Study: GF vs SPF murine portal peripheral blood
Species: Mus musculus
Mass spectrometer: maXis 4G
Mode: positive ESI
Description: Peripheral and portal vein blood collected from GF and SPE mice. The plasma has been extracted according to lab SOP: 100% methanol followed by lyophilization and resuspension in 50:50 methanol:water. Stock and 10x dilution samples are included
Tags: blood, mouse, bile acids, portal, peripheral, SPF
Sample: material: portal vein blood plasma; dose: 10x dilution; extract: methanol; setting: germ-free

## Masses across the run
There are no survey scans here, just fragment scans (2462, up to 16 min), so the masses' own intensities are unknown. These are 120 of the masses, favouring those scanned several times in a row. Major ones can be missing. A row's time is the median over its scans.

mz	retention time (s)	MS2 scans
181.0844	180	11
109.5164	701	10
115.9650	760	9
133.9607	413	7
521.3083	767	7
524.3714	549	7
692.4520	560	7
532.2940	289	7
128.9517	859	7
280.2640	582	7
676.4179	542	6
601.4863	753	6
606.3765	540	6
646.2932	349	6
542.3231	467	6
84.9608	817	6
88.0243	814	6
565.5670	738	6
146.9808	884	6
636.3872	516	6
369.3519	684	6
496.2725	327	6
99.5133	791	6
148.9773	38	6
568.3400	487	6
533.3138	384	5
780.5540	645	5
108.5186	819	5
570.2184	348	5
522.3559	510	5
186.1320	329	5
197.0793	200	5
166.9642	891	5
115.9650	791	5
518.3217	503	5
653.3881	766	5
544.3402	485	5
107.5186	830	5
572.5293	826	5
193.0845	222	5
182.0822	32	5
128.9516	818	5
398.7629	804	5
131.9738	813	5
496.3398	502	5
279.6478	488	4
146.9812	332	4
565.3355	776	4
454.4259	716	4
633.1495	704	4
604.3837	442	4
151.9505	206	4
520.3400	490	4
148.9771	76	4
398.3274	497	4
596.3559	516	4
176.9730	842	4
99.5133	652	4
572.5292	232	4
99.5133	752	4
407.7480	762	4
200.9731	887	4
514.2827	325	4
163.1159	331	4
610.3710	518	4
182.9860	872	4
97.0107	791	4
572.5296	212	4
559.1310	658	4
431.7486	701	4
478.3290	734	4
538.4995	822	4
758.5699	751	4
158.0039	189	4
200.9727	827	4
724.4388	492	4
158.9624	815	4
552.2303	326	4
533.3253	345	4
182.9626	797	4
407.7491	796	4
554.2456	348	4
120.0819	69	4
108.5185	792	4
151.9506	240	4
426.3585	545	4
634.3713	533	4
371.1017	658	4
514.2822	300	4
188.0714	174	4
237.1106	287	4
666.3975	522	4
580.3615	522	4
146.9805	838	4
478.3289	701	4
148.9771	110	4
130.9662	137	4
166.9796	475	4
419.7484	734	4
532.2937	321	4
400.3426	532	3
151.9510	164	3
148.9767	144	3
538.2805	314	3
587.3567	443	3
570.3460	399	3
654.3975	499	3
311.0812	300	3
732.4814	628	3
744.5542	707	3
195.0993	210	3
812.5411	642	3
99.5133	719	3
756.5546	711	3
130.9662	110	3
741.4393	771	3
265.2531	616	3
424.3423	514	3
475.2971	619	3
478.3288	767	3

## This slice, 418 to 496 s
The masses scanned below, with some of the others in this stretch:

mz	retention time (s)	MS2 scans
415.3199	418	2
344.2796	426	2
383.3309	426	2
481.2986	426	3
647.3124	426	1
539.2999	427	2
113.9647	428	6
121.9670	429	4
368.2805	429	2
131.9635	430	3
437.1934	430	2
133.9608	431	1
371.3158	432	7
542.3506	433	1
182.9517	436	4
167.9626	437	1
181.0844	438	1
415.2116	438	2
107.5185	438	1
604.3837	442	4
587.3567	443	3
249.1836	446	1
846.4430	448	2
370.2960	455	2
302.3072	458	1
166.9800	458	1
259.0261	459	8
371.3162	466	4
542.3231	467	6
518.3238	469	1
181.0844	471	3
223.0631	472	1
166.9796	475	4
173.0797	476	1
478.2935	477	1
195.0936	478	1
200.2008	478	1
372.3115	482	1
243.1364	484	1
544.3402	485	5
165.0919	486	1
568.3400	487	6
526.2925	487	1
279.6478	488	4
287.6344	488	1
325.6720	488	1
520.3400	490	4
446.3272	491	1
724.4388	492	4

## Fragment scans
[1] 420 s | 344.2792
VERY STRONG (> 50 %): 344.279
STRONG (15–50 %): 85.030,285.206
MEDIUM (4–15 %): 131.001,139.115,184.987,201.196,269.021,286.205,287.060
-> Best ion formula, uncertain: C19H38NO4+.

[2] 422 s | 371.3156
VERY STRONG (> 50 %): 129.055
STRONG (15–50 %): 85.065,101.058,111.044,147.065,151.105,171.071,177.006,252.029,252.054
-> Composition C22H43O4+; not identified further. Much of the strong signal is not assigned to this ion.

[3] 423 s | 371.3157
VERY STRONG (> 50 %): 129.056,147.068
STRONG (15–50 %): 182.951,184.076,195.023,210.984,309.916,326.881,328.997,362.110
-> Best ion formula, uncertain: C22H43O4+. Much of the strong signal is not assigned to this ion.

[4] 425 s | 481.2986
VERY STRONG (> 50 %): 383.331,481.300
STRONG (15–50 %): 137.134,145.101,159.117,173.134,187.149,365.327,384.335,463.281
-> Best ion formula, uncertain: C27H45O5S+. This spectrum alone may not be enough to confirm it. Confidence 0.55.
Annotated peaks: 137.134: C10H17+; 145.101: C11H13+; 159.117: C12H15+; 173.134: C13H17+; 187.149: C14H19+; 365.327: C24H45S+; 383.331: C27H43O+ loss of H2O4S; 481.300: C27H45O5S+ (precursor)

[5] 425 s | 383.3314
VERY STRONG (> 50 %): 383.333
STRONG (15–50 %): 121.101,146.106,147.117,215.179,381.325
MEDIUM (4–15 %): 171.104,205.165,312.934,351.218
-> Best ion formula, uncertain: C27H43O+.

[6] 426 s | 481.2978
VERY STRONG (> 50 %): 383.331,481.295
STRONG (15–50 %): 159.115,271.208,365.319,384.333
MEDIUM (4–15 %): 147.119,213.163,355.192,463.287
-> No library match. Formula: undetermined.

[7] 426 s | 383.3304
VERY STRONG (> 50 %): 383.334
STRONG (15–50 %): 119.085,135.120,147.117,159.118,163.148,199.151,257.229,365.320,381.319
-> Best ion formula, uncertain: C27H43O+. A better scan would help confirm this.

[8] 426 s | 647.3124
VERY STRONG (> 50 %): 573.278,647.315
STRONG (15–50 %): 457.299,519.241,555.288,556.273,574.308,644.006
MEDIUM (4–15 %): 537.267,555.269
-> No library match. Formula: undetermined.

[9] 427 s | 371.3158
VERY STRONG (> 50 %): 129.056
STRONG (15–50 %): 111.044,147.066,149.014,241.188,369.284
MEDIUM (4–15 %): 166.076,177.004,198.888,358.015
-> Composition C22H43O4+; not identified further. Confidence 0.97.
Annotated peaks: 111.044: C6H7O2+; 129.056: C6H9O3+; 147.066: C6H11O4+

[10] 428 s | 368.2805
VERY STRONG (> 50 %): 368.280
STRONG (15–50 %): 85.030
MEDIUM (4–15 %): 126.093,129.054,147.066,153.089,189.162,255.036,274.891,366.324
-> Composition C21H38NO4+; not identified further. A better scan would help confirm this.

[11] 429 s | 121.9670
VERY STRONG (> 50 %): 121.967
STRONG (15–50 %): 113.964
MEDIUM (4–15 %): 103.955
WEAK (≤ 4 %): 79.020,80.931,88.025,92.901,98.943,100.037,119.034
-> Likely inorganic or metal-containing ion. A better scan would help confirm this. Confidence 0.78.

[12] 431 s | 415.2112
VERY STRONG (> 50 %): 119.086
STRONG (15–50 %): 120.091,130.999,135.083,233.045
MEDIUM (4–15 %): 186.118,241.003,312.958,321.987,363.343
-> Tentatively Dimethyldibenzylidene sorbitol, Cc1ccc(C2OC3COC(c4ccc(C)c(C)c4)OC3C(C(O)CO)O2)cc1C or a related isomer (C24H30O6, [M+H]+). Much of the strong signal is not assigned to this ion.

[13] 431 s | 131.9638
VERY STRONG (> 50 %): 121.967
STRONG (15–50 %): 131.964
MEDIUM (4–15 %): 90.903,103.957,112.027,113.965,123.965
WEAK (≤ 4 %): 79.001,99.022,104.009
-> Likely inorganic or metal-containing ion. Confidence 0.80.

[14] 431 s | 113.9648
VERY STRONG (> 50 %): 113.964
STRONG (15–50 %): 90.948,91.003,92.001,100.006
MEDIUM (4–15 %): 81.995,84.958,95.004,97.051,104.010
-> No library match. Formula: undetermined.

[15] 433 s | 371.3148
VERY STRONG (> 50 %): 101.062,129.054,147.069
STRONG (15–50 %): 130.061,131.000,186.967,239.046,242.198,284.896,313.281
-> Best ion formula, uncertain: C22H43O4+. Much of the strong signal is not assigned to this ion.

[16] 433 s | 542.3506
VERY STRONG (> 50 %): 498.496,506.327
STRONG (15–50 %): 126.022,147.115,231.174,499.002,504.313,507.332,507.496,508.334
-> Best ion formula, uncertain: C29H52NO6S+. Much of the strong signal is not assigned to this ion.

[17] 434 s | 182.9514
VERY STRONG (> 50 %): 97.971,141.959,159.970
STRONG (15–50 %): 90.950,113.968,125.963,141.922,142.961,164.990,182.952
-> Likely inorganic or metal-containing ion. A better scan would help confirm this. Confidence 0.78.

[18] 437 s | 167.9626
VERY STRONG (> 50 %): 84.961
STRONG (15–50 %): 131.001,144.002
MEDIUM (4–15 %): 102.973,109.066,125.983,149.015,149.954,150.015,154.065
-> Reads as calcium adduct ion (CaC4H3N3Cl+). Confidence 0.58.

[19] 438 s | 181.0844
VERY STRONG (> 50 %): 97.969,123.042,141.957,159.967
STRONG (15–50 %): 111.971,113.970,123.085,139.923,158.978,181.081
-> Best ion formula, uncertain: C8H14NaO3+. This spectrum alone may not be enough to confirm it. Much of the strong signal is not assigned to this ion.

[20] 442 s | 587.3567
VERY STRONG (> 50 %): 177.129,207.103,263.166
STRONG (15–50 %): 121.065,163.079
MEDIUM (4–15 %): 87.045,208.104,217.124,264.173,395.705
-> C34H50O8, [M+H]+: Cc1cc(CCC(=O)OCCOCCOCCOC(=O)CCc2cc(C)c(O)c(C(C)(C)C)c2)cc(C(C)(C)C)c1O or an isomer (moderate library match).
Annotated peaks: 87.045: C4H7O2+; 121.065: C8H9O+; 177.129: C12H17O+; 207.103: C12H15O3+; 263.166: C16H23O3+

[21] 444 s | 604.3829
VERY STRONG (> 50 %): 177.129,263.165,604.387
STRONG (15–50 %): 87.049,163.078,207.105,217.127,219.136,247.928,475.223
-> Elutes with scan 20, and together they fit one molecule, C34H50O8, as [M+H]+ there and [M+NH4]+ here. The ion is then C34H54NO8+.

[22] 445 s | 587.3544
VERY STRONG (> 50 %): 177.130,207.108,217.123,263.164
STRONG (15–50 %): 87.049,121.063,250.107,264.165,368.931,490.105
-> Composition C34H51O8+; not identified further. A better scan would help confirm this. Much of the strong signal is not assigned to this ion.

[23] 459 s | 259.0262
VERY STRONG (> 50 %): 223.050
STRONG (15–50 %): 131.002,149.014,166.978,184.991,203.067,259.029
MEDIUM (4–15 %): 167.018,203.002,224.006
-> Reads as iron adduct ion (FeC9H15O5+). A better scan would help confirm this. Confidence 0.78.

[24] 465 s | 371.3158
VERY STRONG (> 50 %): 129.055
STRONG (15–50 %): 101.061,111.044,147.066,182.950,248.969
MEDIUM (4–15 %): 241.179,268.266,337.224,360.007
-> Composition C22H43O4+; not identified further. Confidence 0.97.
Annotated peaks: 101.061: C5H9O2+; 111.044: C6H7O2+; 129.055: C6H9O3+; 147.066: C6H11O4+

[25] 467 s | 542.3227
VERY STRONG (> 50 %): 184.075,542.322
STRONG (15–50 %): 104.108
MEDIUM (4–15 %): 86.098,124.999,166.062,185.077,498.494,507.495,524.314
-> lysophosphatidylcholine; LPC 20:5; C28H48NO7P; [M+H]+. Double-bond position and branching are not determined.
Annotated peaks: 104.108: C5H14NO+; 184.075: C5H15NO4P+; 524.314: C28H47NO6P+ loss of H2O; 542.322: C28H49NO7P+ (precursor)

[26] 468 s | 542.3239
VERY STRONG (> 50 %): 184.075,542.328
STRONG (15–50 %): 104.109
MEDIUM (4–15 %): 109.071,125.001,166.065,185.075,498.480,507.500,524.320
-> LPC 20:5, C28H48NO7P, [M+H]+; lysophosphatidylcholine by its class-specific fragments.
Annotated peaks: 125.001: C2H6O4P+; 166.065: C12H8N+; 184.075: C5H15NO4P+; 542.328: C28H49NO7P+ (precursor)

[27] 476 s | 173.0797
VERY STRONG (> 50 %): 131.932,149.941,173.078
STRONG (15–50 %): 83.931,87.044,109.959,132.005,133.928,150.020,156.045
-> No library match. Formula: undetermined.

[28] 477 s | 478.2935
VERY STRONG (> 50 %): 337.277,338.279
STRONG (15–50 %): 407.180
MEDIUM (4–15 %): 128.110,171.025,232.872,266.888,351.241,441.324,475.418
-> lysophosphatidylethanolamine; LPE 18:2; C23H44NO7P; [M+H]+.
Annotated peaks: 337.277: C21H37O3+

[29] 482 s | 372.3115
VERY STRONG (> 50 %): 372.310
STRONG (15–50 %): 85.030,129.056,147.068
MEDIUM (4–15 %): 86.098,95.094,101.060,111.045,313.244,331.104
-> Best ion formula, uncertain: C21H42NO4+. Confidence 0.79. Class: Fatty Acyls.
Annotated peaks: 101.060: C5H9O2+; 111.045: C6H7O2+; 129.056: C6H9O3+; 372.310: C21H42NO4+ (precursor)

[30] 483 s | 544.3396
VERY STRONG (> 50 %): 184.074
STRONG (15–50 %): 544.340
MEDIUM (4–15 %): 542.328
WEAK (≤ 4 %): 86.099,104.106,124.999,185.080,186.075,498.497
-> Level 3: LPC 20:4 | C28H50NO7P | [M+H]+. Double-bond position and branching are not determined.
Annotated peaks: 184.074: C5H15NO4P+; 544.340: C28H51NO7P+ (precursor)

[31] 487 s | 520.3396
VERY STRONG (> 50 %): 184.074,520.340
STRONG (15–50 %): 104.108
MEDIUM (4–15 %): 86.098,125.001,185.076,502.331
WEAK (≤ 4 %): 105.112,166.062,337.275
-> lysophosphatidylcholine; LPC 18:2; C26H50NO7P; [M+H]+.
Annotated peaks: 104.108: C5H14NO+; 125.001: C2H6O4P+; 184.074: C5H15NO4P+; 502.331: C26H49NO6P+ loss of H2O; 520.340: C26H51NO7P+ (precursor)

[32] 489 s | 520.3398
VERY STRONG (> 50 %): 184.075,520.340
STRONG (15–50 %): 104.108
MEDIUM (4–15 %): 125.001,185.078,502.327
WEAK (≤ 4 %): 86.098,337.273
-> Lipid: LPC 18:2 (C26H50NO7P, [M+H]+).
Annotated peaks: 104.108: C5H14NO+; 125.001: C2H6O4P+; 184.075: C5H15NO4P+; 520.340: C26H51NO7P+ (precursor)

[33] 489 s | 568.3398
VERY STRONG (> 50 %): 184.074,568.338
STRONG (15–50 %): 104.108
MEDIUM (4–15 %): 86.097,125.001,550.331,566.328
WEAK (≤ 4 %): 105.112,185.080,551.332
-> Level 3: LPC 22:6 | C30H50NO7P | [M+H]+.
Annotated peaks: 86.097: C5H12N+; 104.108: C5H14NO+; 125.001: C2H6O4P+; 184.074: C5H15NO4P+; 550.331: C30H49NO6P+ loss of H2O; 568.338: C30H51NO7P+ (precursor)

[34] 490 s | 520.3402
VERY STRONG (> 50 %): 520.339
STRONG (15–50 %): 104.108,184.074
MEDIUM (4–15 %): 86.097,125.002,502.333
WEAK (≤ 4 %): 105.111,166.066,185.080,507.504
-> LPC 18:2, C26H50NO7P, [M+H]+; lysophosphatidylcholine by its class-specific fragments. Double-bond position and branching are not determined.
Annotated peaks: 86.097: C5H12N+; 104.108: C5H14NO+; 184.074: C5H15NO4P+; 502.333: C26H49NO6P+ loss of H2O; 520.339: C26H51NO7P+ (precursor)

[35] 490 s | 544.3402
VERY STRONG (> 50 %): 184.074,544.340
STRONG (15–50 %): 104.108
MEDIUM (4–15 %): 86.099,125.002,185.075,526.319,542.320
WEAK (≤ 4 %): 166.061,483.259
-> Lipid: LPC 20:4 (C28H50NO7P, [M+H]+).
Annotated peaks: 104.108: C5H14NO+; 184.074: C5H15NO4P+; 544.340: C28H51NO7P+ (precursor)

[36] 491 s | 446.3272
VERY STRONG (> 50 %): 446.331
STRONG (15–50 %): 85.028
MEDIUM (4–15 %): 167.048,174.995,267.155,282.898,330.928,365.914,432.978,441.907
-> Best ion formula, uncertain: C27H44NO4+.

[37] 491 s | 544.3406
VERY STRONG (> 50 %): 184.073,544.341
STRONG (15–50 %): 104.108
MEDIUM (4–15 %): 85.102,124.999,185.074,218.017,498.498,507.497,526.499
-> Lipid: LPC 20:4 (C28H50NO7P, [M+H]+).
Annotated peaks: 85.102: C6H13+; 104.108: C5H14NO+; 124.999: C2H6O4P+; 184.073: C5H15NO4P+; 544.341: C28H51NO7P+ (precursor)

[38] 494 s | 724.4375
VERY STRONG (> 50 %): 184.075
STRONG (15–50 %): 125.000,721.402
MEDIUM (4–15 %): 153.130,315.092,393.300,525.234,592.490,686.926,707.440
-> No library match. Tentative formulas, best first: C35H67NO12P+, score 0.12.

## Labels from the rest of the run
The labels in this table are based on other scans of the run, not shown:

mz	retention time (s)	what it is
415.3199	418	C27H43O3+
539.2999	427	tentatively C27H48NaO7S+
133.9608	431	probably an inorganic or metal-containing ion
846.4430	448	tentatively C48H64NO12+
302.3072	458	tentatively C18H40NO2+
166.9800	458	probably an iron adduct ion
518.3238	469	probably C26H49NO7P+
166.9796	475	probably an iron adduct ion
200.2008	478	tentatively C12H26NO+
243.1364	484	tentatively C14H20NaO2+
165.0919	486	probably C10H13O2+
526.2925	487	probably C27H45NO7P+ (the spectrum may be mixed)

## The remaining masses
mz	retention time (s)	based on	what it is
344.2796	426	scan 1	tentatively C19H38NO4+
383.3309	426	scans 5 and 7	tentatively C27H43O+
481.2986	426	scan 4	tentatively C27H45O5S+
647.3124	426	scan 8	unlabelled
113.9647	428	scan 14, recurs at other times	unlabelled (perhaps background, or a peak's tail)
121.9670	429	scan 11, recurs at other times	probably an inorganic or metal-containing ion (perhaps background, or a peak's tail)
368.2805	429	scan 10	probably C21H38NO4+
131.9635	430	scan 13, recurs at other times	probably an inorganic or metal-containing ion (perhaps background, or a peak's tail)
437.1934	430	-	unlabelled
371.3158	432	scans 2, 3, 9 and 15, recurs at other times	probably C22H43O4+ (the spectrum may be mixed) (perhaps background, or a peak's tail)
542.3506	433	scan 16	tentatively C29H52NO6S+ (the spectrum may be mixed)
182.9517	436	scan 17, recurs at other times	probably an inorganic or metal-containing ion (perhaps background, or a peak's tail)
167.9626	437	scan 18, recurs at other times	probably a calcium adduct ion (perhaps background, or a peak's tail)
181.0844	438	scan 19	tentatively C8H14NaO3+ (the spectrum may be mixed)
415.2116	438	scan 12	tentatively Dimethyldibenzylidene sorbitol or an isomer, C24H30O6 [M+H]+ (the spectrum may be mixed)
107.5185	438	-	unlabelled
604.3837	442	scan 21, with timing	probably [M+NH4]+ of the molecule that gives 587.3567 (C34H50O8), usually a lab contaminant
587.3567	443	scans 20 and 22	tentatively Cc1cc(CCC(=O)OCCOCCOCCOC(=O)CCc2cc(C)c(O)c(C(C)(C)C)c2)cc(C(C)(C)C)c1O or an isomer, C34H50O8 [M+H]+, usually a lab contaminant
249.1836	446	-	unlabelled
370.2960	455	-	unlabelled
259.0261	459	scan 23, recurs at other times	probably an iron adduct ion (perhaps background, or a peak's tail)
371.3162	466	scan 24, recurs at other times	C22H43O4+ (perhaps background, or a peak's tail)
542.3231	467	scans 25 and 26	LPC 20:5, C28H48NO7P [M+H]+
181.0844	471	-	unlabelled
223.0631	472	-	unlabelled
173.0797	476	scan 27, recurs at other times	unlabelled (perhaps background, or a peak's tail)
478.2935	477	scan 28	LPE 18:2, C23H44NO7P [M+H]+
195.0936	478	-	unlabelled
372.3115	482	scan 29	tentatively C21H42NO4+
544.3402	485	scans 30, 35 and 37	LPC 20:4, C28H50NO7P [M+H]+
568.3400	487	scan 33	LPC 22:6, C30H50NO7P [M+H]+
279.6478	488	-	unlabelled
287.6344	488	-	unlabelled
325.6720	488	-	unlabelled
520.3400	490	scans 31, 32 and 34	LPC 18:2, C26H50NO7P [M+H]+
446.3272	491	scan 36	tentatively C27H44NO4+
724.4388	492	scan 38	unlabelled

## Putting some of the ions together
- At 443 s, 2 masses probably come from one molecule, tentatively Cc1cc(CCC(=O)OCCOCCOCCOC(=O)CCc2cc(C)c(O)c(C(C)(C)C)c2)cc(C(C)(C)C)c1O or an isomer (C34H50O8), usually a lab contaminant: 587.3567 [M+H]+ and 604.3837 [M+NH4]+.